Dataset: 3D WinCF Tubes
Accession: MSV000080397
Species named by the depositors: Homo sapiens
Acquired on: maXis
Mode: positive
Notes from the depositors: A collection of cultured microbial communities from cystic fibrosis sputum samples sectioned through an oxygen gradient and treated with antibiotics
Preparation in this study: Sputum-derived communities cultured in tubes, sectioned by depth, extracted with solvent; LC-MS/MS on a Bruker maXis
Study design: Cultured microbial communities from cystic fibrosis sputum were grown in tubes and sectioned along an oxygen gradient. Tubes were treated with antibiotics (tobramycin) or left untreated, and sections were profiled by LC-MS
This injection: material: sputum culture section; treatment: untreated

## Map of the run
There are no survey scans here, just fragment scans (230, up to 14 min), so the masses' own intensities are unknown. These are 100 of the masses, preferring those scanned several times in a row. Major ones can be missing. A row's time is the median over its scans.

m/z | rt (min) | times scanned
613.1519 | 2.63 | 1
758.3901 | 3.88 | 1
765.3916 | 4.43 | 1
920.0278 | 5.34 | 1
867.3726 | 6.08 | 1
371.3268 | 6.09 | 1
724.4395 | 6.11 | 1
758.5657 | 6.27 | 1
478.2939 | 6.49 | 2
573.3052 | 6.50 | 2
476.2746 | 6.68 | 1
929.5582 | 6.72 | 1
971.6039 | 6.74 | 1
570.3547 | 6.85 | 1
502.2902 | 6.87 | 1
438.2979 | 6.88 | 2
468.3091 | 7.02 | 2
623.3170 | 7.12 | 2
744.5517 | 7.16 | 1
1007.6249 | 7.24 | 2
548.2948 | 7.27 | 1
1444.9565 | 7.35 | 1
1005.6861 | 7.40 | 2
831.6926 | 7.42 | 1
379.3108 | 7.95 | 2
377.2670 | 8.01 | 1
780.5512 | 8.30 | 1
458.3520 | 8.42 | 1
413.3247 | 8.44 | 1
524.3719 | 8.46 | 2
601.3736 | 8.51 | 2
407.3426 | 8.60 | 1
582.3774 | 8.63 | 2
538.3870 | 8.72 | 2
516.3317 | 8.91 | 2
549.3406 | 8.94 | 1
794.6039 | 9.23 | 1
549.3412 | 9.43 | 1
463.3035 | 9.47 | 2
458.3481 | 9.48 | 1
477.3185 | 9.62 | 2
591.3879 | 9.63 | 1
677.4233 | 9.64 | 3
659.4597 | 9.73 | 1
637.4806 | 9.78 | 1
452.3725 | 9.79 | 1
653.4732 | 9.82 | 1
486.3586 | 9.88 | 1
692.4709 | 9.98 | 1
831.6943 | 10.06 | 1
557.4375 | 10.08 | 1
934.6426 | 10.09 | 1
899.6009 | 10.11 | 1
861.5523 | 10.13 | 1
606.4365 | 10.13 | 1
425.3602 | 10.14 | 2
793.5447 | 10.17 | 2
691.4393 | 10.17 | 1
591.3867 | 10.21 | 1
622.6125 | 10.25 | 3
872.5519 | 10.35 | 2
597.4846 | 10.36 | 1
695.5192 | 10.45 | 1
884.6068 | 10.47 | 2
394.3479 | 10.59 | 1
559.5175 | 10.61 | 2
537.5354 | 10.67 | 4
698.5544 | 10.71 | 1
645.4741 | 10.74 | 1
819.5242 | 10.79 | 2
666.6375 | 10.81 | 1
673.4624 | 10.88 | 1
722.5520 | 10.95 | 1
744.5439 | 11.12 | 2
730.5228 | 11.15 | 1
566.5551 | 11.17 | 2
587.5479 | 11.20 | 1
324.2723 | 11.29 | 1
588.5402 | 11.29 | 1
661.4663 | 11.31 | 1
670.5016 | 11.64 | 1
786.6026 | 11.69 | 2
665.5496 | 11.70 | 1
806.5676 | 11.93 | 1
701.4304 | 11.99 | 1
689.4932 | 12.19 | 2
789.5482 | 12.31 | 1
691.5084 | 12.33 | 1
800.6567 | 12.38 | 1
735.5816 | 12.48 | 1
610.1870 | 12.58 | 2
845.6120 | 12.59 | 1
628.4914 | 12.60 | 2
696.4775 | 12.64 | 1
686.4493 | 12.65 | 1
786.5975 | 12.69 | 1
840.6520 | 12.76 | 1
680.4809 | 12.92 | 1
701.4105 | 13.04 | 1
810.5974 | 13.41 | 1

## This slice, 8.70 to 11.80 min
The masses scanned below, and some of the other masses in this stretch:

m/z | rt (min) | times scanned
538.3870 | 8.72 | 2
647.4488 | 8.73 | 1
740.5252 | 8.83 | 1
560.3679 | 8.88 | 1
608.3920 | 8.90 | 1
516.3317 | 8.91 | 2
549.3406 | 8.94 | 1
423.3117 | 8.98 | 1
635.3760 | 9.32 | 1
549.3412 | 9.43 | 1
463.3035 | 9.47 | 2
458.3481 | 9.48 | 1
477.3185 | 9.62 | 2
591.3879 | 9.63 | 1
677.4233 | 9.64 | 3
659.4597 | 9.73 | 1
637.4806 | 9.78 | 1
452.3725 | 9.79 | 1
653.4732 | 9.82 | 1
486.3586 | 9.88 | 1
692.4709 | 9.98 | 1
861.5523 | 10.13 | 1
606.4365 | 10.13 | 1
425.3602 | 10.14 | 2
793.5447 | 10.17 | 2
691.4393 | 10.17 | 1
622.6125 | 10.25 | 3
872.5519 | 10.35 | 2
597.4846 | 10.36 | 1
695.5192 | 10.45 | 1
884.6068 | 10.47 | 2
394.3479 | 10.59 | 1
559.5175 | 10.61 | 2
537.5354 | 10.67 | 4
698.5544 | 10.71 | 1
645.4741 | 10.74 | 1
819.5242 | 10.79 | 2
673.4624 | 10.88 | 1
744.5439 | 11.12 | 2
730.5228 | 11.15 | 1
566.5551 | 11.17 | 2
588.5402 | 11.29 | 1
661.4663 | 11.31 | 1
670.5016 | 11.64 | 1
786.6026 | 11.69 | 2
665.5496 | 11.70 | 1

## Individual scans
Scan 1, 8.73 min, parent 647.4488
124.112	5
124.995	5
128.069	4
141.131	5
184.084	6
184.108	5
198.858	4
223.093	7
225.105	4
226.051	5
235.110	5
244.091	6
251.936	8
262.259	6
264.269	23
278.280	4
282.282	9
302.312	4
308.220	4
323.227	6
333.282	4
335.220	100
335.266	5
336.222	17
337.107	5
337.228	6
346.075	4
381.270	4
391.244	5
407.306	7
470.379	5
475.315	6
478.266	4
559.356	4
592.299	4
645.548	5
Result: Tentative composition C36H64NaO8+. This scan alone may not settle the call.
Fragment ions: 223.093 C10H16NaO4+; 559.356 C31H52NaO7+ loss of C5H12O

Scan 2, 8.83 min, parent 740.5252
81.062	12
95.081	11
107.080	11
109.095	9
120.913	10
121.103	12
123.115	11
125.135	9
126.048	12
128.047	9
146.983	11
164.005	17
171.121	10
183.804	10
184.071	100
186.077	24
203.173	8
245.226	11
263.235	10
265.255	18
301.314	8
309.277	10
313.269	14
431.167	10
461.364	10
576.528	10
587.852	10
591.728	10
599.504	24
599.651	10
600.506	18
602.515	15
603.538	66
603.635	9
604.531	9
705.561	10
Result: Tentative composition C41H75NO8P+. Class: Glycerophospholipids.
Fragment ions: 123.115 C9H15+; 128.047 C2H11NO3P+; 146.983 C4H4O4P+; 245.226 C18H29+; 263.235 C18H31O+; 309.277 C20H37O2+; 461.364 C29H49O4+; 599.504 C39H67O4+ loss of C2H8NO4P; 600.506 C35H71NO4P+ loss of C6H4O4; 602.515 C38H68NO4+ loss of C3H7O4P; 603.538 C39H71O4+ loss of C2H4NO4P

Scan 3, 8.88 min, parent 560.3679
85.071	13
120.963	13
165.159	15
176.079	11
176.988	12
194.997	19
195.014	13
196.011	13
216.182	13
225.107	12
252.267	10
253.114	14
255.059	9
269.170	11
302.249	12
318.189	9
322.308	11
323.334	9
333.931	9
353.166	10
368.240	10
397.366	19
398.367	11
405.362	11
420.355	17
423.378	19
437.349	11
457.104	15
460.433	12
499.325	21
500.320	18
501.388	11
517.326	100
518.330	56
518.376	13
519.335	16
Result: Tentatively the lipid PE O-22:0 (C27H56NO7P, [M+Na]+).
Fragment ions: 225.107 C10H18NaO4+; 252.267 C17H34N+; 255.059 C6H17NaO7P+; 269.170 C13H26NaO4+; 302.249 C20H32NO+; 353.166 C13H31NaO7P+; 397.366 C25H49O3+ loss of C2H7NNaO4P; 423.378 C25H52NaO3+ loss of C2H4NO4P; 517.326 C25H51NaO7P+ loss of C2H5N

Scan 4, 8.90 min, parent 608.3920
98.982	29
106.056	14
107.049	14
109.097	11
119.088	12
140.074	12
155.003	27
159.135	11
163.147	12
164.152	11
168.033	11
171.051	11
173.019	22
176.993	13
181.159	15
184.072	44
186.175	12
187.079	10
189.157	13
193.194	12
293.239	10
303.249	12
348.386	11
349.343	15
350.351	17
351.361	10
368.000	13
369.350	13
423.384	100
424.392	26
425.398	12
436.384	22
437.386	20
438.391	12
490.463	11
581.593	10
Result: Tentatively the lipid LPS 24:1 (C30H58NO9P, [M+H]+).
Fragment ions: 107.049 C7H7O+; 163.147 C12H19+; 176.993 C5H6O5P+; 181.159 C12H21O+; 193.194 C14H25+; 303.249 C17H35O4+; 349.343 C24H45O+; 351.361 C24H47O+; 369.350 C27H45+; 423.384 C27H51O3+ loss of C3H8NO6P; 438.391 C27H52NO3+ loss of C3H7O6P

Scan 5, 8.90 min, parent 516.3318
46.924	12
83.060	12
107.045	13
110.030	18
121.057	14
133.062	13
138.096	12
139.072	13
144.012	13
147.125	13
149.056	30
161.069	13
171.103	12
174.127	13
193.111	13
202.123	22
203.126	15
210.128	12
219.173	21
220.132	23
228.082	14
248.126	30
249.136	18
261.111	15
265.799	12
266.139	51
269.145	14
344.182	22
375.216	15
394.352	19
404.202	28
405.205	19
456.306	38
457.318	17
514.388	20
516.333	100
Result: Precursor loses C2H4O2 to 456.306. Small ions: 174.127 C12H16N+, 83.060 C4H7N2+.

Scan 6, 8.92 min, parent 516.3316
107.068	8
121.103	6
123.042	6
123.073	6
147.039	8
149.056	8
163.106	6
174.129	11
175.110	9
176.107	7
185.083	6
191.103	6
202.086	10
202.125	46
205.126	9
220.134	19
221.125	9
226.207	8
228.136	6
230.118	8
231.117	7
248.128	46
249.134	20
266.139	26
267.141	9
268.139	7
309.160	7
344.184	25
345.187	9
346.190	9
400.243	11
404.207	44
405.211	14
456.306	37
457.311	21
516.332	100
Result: Likely formula C28H47NO6 ([M+Na]+, ion C28H47NNaO6+).
Fragment ions: 149.056 C7H10NaO2+; 176.107 C11H14NO+; 191.103 C10H16NaO2+; 202.086 C12H12NO2+; 220.134 C13H18NO2+; 230.118 C14H16NO2+; 231.117 C18H15+; 248.128 C14H18NO3+; 266.139 C14H20NO4+; 344.184 C18H27NNaO4+ loss of C10H20O2; 400.243 C22H35NNaO4+ loss of C6H12O2; 456.306 C26H43NNaO4+ loss of C2H4O2; 516.332 C28H47NNaO6+ (precursor)

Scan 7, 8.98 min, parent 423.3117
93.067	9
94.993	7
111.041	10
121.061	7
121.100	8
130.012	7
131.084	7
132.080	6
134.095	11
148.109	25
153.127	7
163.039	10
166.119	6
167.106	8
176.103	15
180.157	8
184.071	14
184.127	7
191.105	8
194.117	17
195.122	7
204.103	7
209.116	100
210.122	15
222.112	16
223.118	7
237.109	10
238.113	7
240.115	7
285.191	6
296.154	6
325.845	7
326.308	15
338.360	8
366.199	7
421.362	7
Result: Tentative composition C25H43O5+. This scan alone may not settle the call.
Fragment ions: 121.100 C9H13+; 131.084 C10H11+; 153.127 C10H17O+; 163.039 C9H7O3+; 167.106 C10H15O2+; 191.105 C12H15O2+; 209.116 C12H17O3+; 237.109 C13H17O4+ loss of C12H26O

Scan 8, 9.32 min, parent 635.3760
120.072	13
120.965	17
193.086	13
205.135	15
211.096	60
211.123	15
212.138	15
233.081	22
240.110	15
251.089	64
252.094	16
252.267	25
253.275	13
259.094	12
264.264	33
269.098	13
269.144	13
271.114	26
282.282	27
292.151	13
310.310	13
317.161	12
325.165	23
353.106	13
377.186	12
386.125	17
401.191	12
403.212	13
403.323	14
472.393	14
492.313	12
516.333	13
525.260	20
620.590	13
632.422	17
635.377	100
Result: Tentative composition C33H56NaO10+. This ion alone may not settle the call.

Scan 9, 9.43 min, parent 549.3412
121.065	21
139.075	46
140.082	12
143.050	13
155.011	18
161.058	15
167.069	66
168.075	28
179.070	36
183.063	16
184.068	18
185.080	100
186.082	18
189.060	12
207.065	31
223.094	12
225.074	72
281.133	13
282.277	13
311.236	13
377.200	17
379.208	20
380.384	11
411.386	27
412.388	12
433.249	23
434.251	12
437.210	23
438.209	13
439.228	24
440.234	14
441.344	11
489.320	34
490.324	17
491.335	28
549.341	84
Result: Tentative composition C29H50NaO8+. This ion alone may not settle the call.
Fragment ions: 121.065 C8H9O+; 139.075 C8H11O2+; 167.069 C9H11O3+; 179.070 C10H11O3+; 185.080 C9H13O4+; 207.065 C11H11O4+; 223.094 C10H16NaO4+; 311.236 C20H32NaO+; 437.210 C21H34NaO8+ loss of C8H16; 549.341 C29H50NaO8+ (precursor)

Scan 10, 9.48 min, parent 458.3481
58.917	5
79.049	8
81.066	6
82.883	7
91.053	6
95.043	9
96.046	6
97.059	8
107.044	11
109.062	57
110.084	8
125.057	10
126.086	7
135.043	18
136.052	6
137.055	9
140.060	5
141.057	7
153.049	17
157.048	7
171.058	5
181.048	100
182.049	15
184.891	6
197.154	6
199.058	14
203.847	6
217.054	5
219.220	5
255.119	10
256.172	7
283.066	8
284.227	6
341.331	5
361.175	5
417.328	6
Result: Tentative composition C26H44N5O2+. Much of the strong signal is not assigned to this ion.

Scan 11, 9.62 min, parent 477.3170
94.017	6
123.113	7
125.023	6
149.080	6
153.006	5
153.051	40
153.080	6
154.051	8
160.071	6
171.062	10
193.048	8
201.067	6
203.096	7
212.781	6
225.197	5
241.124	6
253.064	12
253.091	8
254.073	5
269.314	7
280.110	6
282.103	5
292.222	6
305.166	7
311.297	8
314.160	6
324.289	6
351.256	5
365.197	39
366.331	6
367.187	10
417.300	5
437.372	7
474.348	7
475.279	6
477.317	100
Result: Tentative composition C26H46NaO6+. This scan alone may not settle the call.

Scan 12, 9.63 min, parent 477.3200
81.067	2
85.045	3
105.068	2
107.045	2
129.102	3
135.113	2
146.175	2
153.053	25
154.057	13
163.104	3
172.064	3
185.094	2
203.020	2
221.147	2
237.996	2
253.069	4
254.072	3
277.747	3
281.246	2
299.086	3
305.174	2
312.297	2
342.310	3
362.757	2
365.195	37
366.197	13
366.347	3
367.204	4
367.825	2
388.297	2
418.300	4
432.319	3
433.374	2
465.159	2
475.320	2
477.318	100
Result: Likely formula C26H46O6 ([M+Na]+, ion C26H46NaO6+). This scan alone may not settle the call.
Fragment ions: 107.045 C5H8NaO+; 305.174 C16H26NaO4+ loss of C10H20O2; 365.195 C18H30NaO6+ loss of C8H16; 477.318 C26H46NaO6+ (precursor)

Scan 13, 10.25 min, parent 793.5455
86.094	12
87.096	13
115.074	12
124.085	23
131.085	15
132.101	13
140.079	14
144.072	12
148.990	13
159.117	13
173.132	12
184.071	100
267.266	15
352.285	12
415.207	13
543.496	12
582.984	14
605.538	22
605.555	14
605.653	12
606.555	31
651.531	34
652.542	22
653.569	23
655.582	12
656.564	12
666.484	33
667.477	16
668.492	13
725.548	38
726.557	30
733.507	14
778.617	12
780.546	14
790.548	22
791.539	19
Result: Tentatively the lipid PC 36:7 (C44H74NO8P, [M+NH4]+). This scan alone may not settle the call.
Fragment ions: 115.074 C6H11O2+; 131.085 C10H11+; 132.101 C6H14NO2+; 159.117 C12H15+; 173.132 C13H17+; 267.266 C18H35O+; 352.285 C21H38NO3+; 606.555 C42H72NO+ loss of C2H6NO7P; 652.542 C39H75NO4P+ loss of C5H3NO4; 666.484 C38H69NO6P+ loss of C6H9NO2; 667.477 C37H68N2O6P+ loss of C7H10O2

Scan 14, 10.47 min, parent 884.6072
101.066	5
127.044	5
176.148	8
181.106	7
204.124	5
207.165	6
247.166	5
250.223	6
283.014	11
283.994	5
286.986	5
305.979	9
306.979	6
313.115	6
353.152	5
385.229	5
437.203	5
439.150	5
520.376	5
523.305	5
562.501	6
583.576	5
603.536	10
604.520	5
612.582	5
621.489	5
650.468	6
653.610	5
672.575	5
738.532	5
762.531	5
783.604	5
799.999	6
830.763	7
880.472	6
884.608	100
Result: Ion formula C46H87NNaO13+; adduct and structure open. This ion alone may not settle the call.
Fragment ions: 181.106 C7H17O5+; 204.124 C9H18NO4+; 562.501 C32H68NO6+; 603.536 C39H71O4+; 621.489 C34H69O9+; 653.610 C41H81O5+; 672.575 C39H78NO7+; 884.608 C46H87NNaO13+ (precursor)

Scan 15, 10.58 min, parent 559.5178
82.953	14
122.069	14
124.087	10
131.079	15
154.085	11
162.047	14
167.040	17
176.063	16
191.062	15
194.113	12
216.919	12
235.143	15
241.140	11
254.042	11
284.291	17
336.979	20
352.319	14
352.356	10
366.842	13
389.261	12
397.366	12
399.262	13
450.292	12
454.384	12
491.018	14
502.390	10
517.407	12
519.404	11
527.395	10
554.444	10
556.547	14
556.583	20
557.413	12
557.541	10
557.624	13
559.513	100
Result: Tentative composition C34H68N2NaO2+. This ion alone may not settle the call.

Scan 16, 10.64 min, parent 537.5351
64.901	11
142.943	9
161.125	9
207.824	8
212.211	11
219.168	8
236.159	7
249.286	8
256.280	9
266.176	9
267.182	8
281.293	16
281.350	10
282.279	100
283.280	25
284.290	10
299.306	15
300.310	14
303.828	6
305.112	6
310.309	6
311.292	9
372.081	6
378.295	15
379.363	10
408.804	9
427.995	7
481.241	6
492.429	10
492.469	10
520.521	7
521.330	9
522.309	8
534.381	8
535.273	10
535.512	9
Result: Tentative composition C34H69N2O2+.
Ranked candidates for C34H68N2O2 [M+H]+: N-[2-(hexadecanoylamino)ethyl]hexadecanamide, CCCCCCCCCCCCCCCC(=O)NCCNC(=O)CCCCCCCCCCCCCCC, p=20%; not listed, p=80%
Fragment ions: 281.293 C18H37N2+; 282.279 C18H36NO+; 299.306 C18H39N2O+; 310.309 C20H40NO+; 311.292 C20H39O2+

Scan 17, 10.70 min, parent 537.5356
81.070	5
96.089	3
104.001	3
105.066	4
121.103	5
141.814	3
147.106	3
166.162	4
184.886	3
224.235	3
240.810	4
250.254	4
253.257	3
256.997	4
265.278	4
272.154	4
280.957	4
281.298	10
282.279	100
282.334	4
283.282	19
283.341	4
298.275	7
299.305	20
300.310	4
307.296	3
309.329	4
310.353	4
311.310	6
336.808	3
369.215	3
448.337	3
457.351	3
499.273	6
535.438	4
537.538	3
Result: Tentative composition C34H69N2O2+.
Ranked candidates for C34H68N2O2 [M+H]+: N-[2-(hexadecanoylamino)ethyl]hexadecanamide, CCCCCCCCCCCCCCCC(=O)NCCNC(=O)CCCCCCCCCCCCCCC, p=20%; not listed, p=80%
Fragment ions: 81.070 C6H9+; 105.066 C3H9N2O2+; 282.279 C18H36NO+; 298.275 C18H36NO2+; 299.305 C18H39N2O+; 537.538 C34H69N2O2+ (precursor)

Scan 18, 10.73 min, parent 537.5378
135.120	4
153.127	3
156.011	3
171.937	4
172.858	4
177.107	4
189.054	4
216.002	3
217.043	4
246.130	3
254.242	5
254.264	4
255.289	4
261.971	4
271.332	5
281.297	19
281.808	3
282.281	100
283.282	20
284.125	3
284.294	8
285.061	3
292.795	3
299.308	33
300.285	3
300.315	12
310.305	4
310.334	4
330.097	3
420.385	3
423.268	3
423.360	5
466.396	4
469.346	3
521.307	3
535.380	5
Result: Tentative composition C34H69N2O2+. This scan alone may not settle the call.

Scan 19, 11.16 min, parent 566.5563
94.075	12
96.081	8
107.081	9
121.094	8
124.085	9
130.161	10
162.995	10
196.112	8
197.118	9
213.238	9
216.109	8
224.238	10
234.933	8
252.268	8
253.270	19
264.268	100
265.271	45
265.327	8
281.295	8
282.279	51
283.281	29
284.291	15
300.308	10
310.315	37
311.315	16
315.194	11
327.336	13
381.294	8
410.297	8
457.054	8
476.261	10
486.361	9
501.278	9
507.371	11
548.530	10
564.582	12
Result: Small ions: 107.081 C3H11N2O2+, 96.081 C6H10N+.

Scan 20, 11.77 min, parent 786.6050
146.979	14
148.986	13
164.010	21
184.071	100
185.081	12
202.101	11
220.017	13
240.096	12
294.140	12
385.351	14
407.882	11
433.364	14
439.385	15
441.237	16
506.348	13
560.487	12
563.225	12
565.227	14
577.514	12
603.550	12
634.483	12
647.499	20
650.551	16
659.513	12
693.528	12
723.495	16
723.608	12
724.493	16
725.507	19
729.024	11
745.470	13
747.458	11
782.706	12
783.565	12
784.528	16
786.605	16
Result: Ion formula C44H85NO8P+; adduct and structure open. This scan alone may not settle the call.

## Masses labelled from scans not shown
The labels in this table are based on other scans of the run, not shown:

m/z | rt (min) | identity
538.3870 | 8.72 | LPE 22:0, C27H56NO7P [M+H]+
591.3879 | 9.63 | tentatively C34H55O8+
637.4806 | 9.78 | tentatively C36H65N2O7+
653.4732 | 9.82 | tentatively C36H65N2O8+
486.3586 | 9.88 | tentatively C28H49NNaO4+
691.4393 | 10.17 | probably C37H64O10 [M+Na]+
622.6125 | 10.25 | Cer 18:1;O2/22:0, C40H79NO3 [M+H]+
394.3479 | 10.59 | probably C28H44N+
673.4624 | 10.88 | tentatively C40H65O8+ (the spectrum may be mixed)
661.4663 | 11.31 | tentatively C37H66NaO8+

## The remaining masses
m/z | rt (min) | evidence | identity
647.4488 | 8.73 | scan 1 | tentatively C36H64NaO8+
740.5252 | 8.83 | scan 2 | tentatively C41H75NO8P+
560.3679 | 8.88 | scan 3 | tentatively PE O-22:0, C27H56NO7P [M+Na]+
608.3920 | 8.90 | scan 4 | tentatively LPS 24:1, C30H58NO9P [M+H]+
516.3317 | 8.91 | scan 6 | probably C28H47NO6 [M+Na]+
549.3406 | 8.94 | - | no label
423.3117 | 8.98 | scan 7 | tentatively C25H43O5+
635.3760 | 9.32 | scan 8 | tentatively C33H56NaO10+
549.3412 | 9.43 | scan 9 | tentatively C29H50NaO8+
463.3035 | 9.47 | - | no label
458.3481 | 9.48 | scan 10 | tentatively C26H44N5O2+ (the spectrum may be mixed)
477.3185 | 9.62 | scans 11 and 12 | probably C26H46O6 [M+Na]+
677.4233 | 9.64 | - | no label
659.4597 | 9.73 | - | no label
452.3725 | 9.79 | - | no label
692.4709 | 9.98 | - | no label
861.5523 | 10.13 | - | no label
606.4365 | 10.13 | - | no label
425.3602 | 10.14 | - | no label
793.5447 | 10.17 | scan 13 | tentatively PC 36:7, C44H74NO8P [M+NH4]+
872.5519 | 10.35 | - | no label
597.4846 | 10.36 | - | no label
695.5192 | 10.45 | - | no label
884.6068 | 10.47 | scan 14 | probably C46H87NNaO13+
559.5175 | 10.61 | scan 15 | tentatively C34H68N2NaO2+
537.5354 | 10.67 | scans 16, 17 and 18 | tentatively C34H69N2O2+
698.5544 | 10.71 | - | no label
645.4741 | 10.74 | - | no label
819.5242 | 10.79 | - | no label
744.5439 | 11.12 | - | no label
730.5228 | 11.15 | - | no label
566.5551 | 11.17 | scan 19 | no label
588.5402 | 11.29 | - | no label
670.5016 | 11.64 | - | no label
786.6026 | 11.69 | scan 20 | probably C44H85NO8P+
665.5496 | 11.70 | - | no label